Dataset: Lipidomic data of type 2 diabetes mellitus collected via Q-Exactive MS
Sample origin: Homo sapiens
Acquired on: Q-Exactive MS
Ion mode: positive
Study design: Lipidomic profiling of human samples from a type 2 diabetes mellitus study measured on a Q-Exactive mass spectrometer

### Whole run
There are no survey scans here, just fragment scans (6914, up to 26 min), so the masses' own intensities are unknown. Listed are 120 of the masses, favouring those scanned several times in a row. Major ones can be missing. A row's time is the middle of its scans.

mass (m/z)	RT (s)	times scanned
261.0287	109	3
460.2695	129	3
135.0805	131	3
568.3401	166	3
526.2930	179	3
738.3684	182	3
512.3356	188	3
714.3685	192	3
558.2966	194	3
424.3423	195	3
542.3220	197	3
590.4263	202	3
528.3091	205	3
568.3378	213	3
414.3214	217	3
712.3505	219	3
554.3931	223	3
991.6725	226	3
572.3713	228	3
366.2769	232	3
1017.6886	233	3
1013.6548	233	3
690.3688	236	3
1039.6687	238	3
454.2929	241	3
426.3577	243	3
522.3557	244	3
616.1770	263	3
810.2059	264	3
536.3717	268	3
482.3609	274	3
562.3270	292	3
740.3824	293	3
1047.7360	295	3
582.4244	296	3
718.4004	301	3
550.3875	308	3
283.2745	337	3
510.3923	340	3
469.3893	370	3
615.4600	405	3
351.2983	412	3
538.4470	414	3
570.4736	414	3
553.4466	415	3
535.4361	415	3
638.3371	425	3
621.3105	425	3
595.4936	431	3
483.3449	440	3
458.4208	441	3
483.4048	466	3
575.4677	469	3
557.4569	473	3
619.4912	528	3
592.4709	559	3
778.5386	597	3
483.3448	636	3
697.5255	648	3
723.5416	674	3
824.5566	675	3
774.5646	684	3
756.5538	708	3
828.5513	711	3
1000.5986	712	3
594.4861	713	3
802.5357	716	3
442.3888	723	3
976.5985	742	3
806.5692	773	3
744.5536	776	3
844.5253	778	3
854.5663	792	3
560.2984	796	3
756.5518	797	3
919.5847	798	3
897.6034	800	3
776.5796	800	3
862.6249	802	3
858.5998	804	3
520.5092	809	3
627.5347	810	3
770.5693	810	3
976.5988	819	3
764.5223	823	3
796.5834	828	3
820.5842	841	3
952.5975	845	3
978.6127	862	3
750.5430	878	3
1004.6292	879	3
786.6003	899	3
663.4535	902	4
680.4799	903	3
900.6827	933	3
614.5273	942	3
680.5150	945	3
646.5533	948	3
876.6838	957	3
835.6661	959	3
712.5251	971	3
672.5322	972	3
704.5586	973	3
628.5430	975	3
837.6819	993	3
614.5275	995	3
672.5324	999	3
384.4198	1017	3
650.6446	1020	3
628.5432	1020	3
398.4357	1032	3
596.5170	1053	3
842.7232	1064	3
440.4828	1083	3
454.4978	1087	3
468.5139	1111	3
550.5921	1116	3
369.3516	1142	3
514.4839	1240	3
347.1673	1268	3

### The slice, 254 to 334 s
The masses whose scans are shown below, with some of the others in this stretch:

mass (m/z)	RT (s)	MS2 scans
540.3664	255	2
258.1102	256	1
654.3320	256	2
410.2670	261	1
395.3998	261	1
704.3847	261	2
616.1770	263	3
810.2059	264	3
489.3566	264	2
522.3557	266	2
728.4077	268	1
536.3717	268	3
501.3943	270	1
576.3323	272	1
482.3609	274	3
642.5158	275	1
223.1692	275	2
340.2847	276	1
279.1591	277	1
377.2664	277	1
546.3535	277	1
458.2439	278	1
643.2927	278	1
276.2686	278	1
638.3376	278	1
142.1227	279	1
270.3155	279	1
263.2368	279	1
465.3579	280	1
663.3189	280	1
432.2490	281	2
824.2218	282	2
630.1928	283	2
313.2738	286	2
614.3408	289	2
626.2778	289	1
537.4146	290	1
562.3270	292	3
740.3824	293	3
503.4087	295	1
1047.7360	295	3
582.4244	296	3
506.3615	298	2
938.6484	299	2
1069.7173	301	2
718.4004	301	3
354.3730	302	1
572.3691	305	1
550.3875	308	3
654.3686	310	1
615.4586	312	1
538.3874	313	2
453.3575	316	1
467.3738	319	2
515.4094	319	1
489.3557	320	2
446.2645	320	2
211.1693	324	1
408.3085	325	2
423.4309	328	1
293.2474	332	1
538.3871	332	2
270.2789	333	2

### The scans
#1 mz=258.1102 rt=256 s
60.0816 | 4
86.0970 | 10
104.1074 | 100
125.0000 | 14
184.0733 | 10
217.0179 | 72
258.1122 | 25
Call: Ion formula C8H21NO6P+; adduct and structure open.
Assigned peaks: 86.0970: C5H12N+ (C3H9O6P lost) | 104.1074: C5H14NO+ (C3H7O5P lost) | 125.0000: C2H6O4P+ (C6H15NO2 lost) | 184.0733: C5H15NO4P+ (C3H6O2 lost) | 258.1122: C8H21NO6P+ (precursor)

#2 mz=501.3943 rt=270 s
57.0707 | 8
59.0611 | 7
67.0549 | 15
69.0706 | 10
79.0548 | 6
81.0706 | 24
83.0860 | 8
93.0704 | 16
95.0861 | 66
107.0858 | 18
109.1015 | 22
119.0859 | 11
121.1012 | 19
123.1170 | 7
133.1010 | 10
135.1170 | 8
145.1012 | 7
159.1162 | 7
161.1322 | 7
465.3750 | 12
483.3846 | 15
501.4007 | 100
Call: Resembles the [M+H]+ spectrum of Dipterocarpol (CC(C)=CCCC(C)(O)C1CCC2(C)C1CCC1C3(C)CCC(=O)C(C)(C)C3CCC12C, m/z 443.3884); the precursor differs by +C2H2O2. That gives C32H52O4 ([M+H]+). The link is tentative.
Assigned peaks: 57.0707: C4H9+ | 67.0549: C5H7+ | 69.0706: C5H9+ | 79.0548: C6H7+ | 81.0706: C6H9+ | 83.0860: C6H11+ | 93.0704: C7H9+ | 95.0861: C7H11+ | 107.0858: C8H11+ | 109.1015: C8H13+ | 119.0859: C9H11+ | 121.1012: C9H13+ | 123.1170: C9H15+ | 133.1010: C10H13+ | 135.1170: C10H15+ | 145.1012: C11H13+ | 161.1322: C12H17+ | 465.3750: C32H49O2+ (2 H2O lost) | 483.3846: C32H51O3+ (H2O lost) | 501.4007: C32H53O4+ (precursor)

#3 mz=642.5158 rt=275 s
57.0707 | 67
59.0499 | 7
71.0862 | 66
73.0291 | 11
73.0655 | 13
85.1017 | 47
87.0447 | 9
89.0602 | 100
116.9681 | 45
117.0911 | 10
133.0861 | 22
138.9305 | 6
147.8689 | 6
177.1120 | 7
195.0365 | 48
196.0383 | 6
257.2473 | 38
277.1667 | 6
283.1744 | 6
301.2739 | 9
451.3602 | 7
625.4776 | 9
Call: Ion C33H72NO10+, likely [M+NH4]+ of C33H68O10; structure open. Likely class: Organooxygen compounds.
Possible structures for C33H68O10 [M+NH4]+ (probability): CCCCCCCCCCCCOCCOCCOCCOCCOCCOCCOCCOCCOCCOC(C)C (0.11) | CCCCCCCCCCCCCCCOCCOCCOCCOCCOCCOCCOCCOCCOCCO (0.08) | CCCCCCCCCCCCOCC(C)OCC(C)OCC(C)OCCOCCOCCOCCOCCOCCO (0.06) | CCCCCCCCCCCCOCCOCCOCCOCCOCCOCCOCCCCCOCCOCCO (in silico) (0.04) | not listed (0.71)
Assigned peaks: 57.0707: C4H9+ | 59.0499: C3H7O+ | 71.0862: C5H11+ | 73.0291: C3H5O2+ | 73.0655: C4H9O+ | 85.1017: C6H13+ | 87.0447: C4H7O2+ | 89.0602: C4H9O2+ | 117.0911: C6H13O2+ | 133.0861: C6H13O3+ | 177.1120: C8H17O4+ | 301.2739: C18H37O3+

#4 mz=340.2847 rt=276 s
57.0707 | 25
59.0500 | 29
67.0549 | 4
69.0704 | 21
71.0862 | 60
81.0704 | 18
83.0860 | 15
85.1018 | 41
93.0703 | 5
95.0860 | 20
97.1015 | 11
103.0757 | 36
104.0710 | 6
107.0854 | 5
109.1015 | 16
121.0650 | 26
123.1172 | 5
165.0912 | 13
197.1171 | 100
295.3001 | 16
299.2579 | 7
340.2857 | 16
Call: Ion C20H38NO3+, likely [M+NH4]+ of C20H34O3; structure open.
Assigned peaks: 57.0707: C4H9+ | 59.0500: C3H7O+ | 67.0549: C5H7+ | 69.0704: C5H9+ | 71.0862: C5H11+ | 81.0704: C6H9+ | 83.0860: C6H11+ | 85.1018: C6H13+ | 93.0703: C7H9+ | 95.0860: C7H11+ | 97.1015: C7H13+ | 103.0757: C5H11O2+ | 107.0854: C8H11+ | 109.1015: C8H13+ | 121.0650: C8H9O+ | 123.1172: C9H15+ | 165.0912: C10H13O2+ | 197.1171: C11H17O3+ (C9H21N lost) | 340.2857: C20H38NO3+ (precursor)

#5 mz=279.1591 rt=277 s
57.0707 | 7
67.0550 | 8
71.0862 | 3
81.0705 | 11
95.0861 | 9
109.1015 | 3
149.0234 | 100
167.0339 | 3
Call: Level 3: C16H22O4 | [M+H]+ | Dibutyl phthalate or isomer | CCCCOC(=O)c1ccccc1C(=O)OCCCC Ambiguous: Diisobutyl phthalate (CC(C)COC(=O)c1ccccc1C(=O)OCC(C)C) fits too.
Assigned peaks: 57.0707: C4H9+ | 67.0550: C5H7+ | 81.0705: C6H9+ (C10H14O4 lost) | 95.0861: C7H11+ (C9H12O4 lost) | 109.1015: C8H13+ (C8H10O4 lost) | 149.0234: C8H5O3+ (C8H18O lost) | 167.0339: C8H7O4+ (C8H16 lost)

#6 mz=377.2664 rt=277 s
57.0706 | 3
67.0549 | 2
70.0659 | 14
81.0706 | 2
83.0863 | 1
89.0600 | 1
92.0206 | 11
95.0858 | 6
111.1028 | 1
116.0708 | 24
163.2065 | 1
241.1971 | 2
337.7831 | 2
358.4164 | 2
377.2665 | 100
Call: Tentative composition C18H37N2O6+.
Assigned peaks: 57.0706: C4H9+ | 67.0549: C5H7+ | 70.0659: C4H8N+ | 81.0706: C6H9+ | 83.0863: C6H11+ | 89.0600: C4H9O2+ | 95.0858: C7H11+ | 116.0708: C5H10NO2+ | 377.2665: C18H37N2O6+ (precursor)

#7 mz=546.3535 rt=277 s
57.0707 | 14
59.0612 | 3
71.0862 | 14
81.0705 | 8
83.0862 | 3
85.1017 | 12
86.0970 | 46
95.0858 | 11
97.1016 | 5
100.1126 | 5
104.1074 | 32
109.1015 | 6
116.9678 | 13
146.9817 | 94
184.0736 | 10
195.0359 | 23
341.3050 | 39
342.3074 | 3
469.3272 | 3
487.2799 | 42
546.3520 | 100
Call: Ion C26H54NNaO7P+, likely [M+Na]+ of C26H54NO7P; structure open. Likely class: Glycerophospholipids.
Assigned peaks: 57.0707: C4H9+ | 71.0862: C5H11+ | 81.0705: C6H9+ | 85.1017: C6H13+ | 86.0970: C5H12N+ | 95.0858: C7H11+ | 97.1016: C7H13+ | 100.1126: C6H14N+ | 104.1074: C5H14NO+ | 109.1015: C8H13+ | 146.9817: C2H5NaO4P+ | 487.2799: C23H45NaO7P+ (C3H9N lost) | 546.3520: C26H54NNaO7P+ (precursor)

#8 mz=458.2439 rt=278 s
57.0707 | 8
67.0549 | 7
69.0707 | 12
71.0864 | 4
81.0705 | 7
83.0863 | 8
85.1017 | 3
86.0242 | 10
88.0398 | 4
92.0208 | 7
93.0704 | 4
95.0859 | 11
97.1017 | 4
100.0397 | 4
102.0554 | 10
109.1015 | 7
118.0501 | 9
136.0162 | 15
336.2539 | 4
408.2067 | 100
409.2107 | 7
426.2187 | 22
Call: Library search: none. Formula: undetermined. Neutral losses: CH4O to 426.2187. Small ions: 118.0501 C4H8NO3+, 109.1015 C8H13+, 102.0554 C4H8NO2+, 95.0859 C7H11+, 86.0242 C3H4NO2+, 83.0863 C6H11+, 81.0705 C6H9+, 67.0549 C5H7+.

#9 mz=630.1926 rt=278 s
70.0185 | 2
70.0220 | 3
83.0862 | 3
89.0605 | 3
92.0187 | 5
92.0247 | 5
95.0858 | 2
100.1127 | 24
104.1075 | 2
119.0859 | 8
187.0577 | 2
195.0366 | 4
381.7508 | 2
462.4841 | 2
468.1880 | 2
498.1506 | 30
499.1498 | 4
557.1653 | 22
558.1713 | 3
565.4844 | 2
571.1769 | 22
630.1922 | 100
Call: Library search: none. Formula: undetermined. Neutral losses: C5H8O4 to 498.1506. Small ions: 119.0859 C9H11+, 104.1075 C5H14NO+, 100.1127 C6H14N+, 95.0858 C7H11+, 92.0247 C4H2N3+, 89.0605 C4H9O2+, 83.0862 C6H11+.

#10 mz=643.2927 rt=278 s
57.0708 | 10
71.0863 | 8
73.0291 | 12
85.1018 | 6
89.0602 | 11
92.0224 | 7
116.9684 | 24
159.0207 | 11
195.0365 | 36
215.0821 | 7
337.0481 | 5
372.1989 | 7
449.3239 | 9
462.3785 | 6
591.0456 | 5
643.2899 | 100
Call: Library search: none. Formula: undetermined. Small ions: 89.0602 C4H9O2+, 85.1018 C6H13+, 73.0291 C3H5O2+, 71.0863 C5H11+. Commonly read as 89.0602 (polyethylene glycol unit), though other structures fit.

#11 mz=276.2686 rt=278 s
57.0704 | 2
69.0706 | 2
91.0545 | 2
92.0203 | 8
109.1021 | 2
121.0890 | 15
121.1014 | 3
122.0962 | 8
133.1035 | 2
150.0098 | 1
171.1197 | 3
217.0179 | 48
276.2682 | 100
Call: Tentative composition C19H34N+.

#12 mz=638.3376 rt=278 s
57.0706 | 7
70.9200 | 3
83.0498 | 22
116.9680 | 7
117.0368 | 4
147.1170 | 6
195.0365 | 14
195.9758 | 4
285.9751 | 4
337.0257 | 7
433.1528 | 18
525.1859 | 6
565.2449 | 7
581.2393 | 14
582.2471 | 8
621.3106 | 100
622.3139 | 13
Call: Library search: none. Formula: undetermined. Small ions: 147.1170 C11H15+, 83.0498 C5H7O+, 57.0706 C4H9+.

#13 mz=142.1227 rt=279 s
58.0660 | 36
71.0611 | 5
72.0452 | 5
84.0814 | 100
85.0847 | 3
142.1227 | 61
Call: Ion C8H16NO+, likely [M+H]+ of C8H15NO; structure open.
Assigned peaks: 58.0660: C3H8N+ (C5H8O lost) | 72.0452: C3H6NO+ (C5H10 lost) | 84.0814: C5H10N+ (C3H6O lost) | 142.1227: C8H16NO+ (precursor)

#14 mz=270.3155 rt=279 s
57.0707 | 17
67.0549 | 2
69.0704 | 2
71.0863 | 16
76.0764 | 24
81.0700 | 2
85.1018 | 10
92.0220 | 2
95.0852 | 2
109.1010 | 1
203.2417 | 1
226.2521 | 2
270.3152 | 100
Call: Ion formula C18H40N+; adduct and structure open.
Assigned peaks: 57.0707: C4H9+ | 69.0704: C5H9+ | 71.0863: C5H11+ (C13H29N lost) | 85.1018: C6H13+ (C12H27N lost) | 270.3152: C18H40N+ (precursor)

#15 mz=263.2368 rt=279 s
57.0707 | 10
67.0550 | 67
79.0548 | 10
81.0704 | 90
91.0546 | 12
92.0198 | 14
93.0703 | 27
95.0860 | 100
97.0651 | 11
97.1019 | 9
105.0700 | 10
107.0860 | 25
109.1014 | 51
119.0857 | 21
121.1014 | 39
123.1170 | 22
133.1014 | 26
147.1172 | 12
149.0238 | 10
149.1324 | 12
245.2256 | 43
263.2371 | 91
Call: Ion formula C18H31O+; adduct and structure open. Likely class: Fatty Acyls.
Assigned peaks: 57.0707: C4H9+ | 67.0550: C5H7+ (C13H24O lost) | 79.0548: C6H7+ (C12H24O lost) | 81.0704: C6H9+ (C12H22O lost) | 91.0546: C7H7+ (C11H24O lost) | 93.0703: C7H9+ (C11H22O lost) | 95.0860: C7H11+ (C11H20O lost) | 97.0651: C6H9O+ (C12H22 lost) | 97.1019: C7H13+ (C11H18O lost) | 105.0700: C8H9+ (C10H22O lost) | 107.0860: C8H11+ (C10H20O lost) | 109.1014: C8H13+ (C10H18O lost) | 119.0857: C9H11+ (C9H20O lost) | 121.1014: C9H13+ (C9H18O lost) | 123.1170: C9H15+ (C9H16O lost) | 133.1014: C10H13+ (C8H18O lost) | 147.1172: C11H15+ (C7H16O lost) | 149.1324: C11H17+ (C7H14O lost) | 263.2371: C18H31O+ (precursor)

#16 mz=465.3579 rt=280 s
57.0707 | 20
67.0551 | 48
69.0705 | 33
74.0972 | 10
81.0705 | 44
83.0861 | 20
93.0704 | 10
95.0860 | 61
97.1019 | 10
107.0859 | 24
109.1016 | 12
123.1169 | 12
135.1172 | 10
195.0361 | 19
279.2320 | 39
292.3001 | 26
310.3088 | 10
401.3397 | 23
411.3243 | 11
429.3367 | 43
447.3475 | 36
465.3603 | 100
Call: Tentative composition C28H49O5+.
Assigned peaks: 57.0707: C4H9+ | 67.0551: C5H7+ | 69.0705: C5H9+ | 81.0705: C6H9+ | 83.0861: C6H11+ | 93.0704: C7H9+ | 95.0860: C7H11+ | 97.1019: C7H13+ | 107.0859: C8H11+ | 109.1016: C8H13+ | 123.1169: C9H15+ | 135.1172: C10H15+ | 279.2320: C18H31O2+ (C10H18O3 lost) | 429.3367: C28H45O3+ (2 H2O lost) | 447.3475: C28H47O4+ (H2O lost) | 465.3603: C28H49O5+ (precursor)

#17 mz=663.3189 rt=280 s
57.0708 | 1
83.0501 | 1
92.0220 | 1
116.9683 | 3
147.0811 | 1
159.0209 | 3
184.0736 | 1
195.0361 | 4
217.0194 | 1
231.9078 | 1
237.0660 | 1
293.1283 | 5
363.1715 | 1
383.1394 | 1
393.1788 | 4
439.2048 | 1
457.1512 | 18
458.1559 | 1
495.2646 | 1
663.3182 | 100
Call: Tentative composition C33H54NaO8P2+.

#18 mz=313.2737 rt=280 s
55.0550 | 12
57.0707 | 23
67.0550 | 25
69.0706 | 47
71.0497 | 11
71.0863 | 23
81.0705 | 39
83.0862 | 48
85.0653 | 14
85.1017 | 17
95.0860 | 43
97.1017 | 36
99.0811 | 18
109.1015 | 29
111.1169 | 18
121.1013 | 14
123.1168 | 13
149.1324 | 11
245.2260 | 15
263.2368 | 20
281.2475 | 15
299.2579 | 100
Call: Ion C19H37O3+, likely [M+H]+ of C19H36O3; structure open.
Assigned peaks: 55.0550: C4H7+ | 57.0707: C4H9+ | 67.0550: C5H7+ | 69.0706: C5H9+ | 71.0497: C4H7O+ | 71.0863: C5H11+ | 81.0705: C6H9+ | 83.0862: C6H11+ | 85.0653: C5H9O+ | 85.1017: C6H13+ | 95.0860: C7H11+ | 97.1017: C7H13+ | 99.0811: C6H11O+ | 109.1015: C8H13+ | 111.1169: C8H15+ | 121.1013: C9H13+ | 123.1168: C9H15+ (C10H22O3 lost) | 149.1324: C11H17+ | 281.2475: C18H33O2+ (CH4O lost)

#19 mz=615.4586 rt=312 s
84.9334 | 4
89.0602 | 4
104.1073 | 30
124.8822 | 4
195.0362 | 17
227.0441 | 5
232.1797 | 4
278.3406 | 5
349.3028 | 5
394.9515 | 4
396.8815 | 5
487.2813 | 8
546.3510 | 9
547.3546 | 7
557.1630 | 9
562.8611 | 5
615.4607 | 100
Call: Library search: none. Formula: undetermined. Small ions: 104.1073 C5H14NO+, 89.0602 C4H9O2+. Commonly read as 104.1073 (choline), though other structures fit.

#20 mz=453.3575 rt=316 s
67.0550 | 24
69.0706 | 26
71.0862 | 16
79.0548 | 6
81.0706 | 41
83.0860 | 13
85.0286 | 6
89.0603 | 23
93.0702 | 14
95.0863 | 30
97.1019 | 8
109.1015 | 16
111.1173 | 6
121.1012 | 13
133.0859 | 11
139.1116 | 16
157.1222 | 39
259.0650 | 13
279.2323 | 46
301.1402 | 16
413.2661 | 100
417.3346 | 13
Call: Tentative composition C27H49O5+.
Assigned peaks: 67.0550: C5H7+ | 69.0706: C5H9+ | 71.0862: C5H11+ | 79.0548: C6H7+ | 81.0706: C6H9+ | 83.0860: C6H11+ | 85.0286: C4H5O2+ | 93.0702: C7H9+ | 95.0863: C7H11+ | 97.1019: C7H13+ | 109.1015: C8H13+ | 111.1173: C8H15+ | 121.1012: C9H13+ | 139.1116: C9H15O+ | 157.1222: C9H17O2+ | 279.2323: C18H31O2+ (C9H18O3 lost)

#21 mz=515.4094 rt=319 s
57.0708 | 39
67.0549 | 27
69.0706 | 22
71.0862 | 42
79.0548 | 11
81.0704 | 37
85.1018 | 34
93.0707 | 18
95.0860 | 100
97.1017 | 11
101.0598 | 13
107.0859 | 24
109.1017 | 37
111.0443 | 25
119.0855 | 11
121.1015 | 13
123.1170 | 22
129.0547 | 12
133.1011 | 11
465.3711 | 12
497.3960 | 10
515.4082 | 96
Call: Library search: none. Formula: undetermined. Small ions: 133.1011 C10H13+, 129.0547 C6H9O3+, 123.1170 C9H15+, 121.1015 C9H13+, 119.0855 C9H11+, 111.0443 C6H7O2+, 109.1017 C8H13+, 107.0859 C8H11+, 101.0598 C5H9O2+, 97.1017 C7H13+, 95.0860 C7H11+, 93.0707 C7H9+, 85.1018 C6H13+, 81.0704 C6H9+, 79.0548 C6H7+, 71.0862 C5H11+, 69.0706 C5H9+, 67.0549 C5H7+.

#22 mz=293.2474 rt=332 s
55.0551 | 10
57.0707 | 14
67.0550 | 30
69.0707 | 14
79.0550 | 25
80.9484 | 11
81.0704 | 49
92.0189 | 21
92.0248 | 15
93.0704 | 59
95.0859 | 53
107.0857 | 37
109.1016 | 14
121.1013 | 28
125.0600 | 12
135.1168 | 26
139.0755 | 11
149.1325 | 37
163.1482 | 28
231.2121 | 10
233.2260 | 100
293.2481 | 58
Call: Ion formula C19H33O2+; adduct and structure open.
Assigned peaks: 55.0551: C4H7+ | 57.0707: C4H9+ | 67.0550: C5H7+ | 69.0707: C5H9+ | 79.0550: C6H7+ | 81.0704: C6H9+ | 93.0704: C7H9+ | 95.0859: C7H11+ (C12H22O2 lost) | 107.0857: C8H11+ (C11H22O2 lost) | 109.1016: C8H13+ (C11H20O2 lost) | 121.1013: C9H13+ (C10H20O2 lost) | 125.0600: C7H9O2+ (C12H24 lost) | 135.1168: C10H15+ (C9H18O2 lost) | 139.0755: C8H11O2+ (C11H22 lost) | 149.1325: C11H17+ (C8H16O2 lost) | 163.1482: C12H19+ (C7H14O2 lost) | 231.2121: C17H27+ (C2H6O2 lost) | 293.2481: C19H33O2+ (precursor)

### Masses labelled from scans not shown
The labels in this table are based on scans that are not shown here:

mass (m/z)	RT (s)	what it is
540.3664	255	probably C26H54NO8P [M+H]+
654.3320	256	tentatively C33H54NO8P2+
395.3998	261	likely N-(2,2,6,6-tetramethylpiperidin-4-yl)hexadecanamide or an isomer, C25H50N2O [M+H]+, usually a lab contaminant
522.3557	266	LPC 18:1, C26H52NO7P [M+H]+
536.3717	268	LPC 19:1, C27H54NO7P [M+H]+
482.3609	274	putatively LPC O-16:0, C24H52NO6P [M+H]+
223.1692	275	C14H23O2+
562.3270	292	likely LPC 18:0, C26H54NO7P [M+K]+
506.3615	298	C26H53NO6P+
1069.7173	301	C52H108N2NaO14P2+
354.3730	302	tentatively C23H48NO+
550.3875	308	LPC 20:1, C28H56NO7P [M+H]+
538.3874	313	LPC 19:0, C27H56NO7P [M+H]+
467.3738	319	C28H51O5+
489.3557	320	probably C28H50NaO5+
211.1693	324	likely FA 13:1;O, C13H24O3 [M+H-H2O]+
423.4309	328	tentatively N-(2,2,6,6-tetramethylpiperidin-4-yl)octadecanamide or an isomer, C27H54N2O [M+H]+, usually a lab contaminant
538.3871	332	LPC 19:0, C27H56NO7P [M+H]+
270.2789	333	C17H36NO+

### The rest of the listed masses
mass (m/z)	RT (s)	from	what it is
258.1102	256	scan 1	C8H21NO6P+
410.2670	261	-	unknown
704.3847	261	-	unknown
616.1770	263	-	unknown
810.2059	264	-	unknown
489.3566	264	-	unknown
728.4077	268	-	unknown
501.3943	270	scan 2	probably C32H52O4 [M+H]+
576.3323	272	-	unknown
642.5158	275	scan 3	probably C33H68O10 [M+NH4]+
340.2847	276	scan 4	probably C20H34O3 [M+NH4]+
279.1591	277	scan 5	tentatively Dibutyl phthalate or an isomer, C16H22O4 [M+H]+, usually a lab contaminant
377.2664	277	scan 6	tentatively C18H37N2O6+
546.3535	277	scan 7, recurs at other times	probably C26H54NO7P [M+Na]+ (perhaps background, or a peak's tail)
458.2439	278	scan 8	unknown
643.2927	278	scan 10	unknown
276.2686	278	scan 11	tentatively C19H34N+
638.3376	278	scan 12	unknown
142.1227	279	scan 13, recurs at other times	probably C8H15NO [M+H]+ (perhaps background, or a peak's tail)
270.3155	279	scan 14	C18H40N+
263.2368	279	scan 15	C18H31O+
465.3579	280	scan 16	tentatively C28H49O5+
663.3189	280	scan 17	tentatively C33H54NaO8P2+
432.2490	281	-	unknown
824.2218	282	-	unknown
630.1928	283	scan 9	unknown
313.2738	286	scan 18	probably C19H36O3 [M+H]+
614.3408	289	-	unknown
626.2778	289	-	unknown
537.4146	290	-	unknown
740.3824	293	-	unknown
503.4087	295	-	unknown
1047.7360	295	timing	probably [2M+H]+ of the molecule that gives 562.3270 (likely LPC 18:0)
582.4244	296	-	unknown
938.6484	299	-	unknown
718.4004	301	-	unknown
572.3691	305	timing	probably [M+Na]+ of the molecule that gives 550.3875 (LPC 20:1)
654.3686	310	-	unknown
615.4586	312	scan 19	unknown
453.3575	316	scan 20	tentatively C27H49O5+
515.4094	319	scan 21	unknown
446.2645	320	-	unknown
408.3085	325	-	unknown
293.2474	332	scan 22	C19H33O2+

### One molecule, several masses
- At 292 s, 2 masses probably come from one molecule, likely LPC 18:0 (C26H54NO7P): 562.3270 [M+K]+ and 1047.7360 [2M+H]+.
- At 308 s, 2 masses probably come from one molecule, LPC 20:1 (C28H56NO7P): 550.3875 [M+H]+ and 572.3691 [M+Na]+.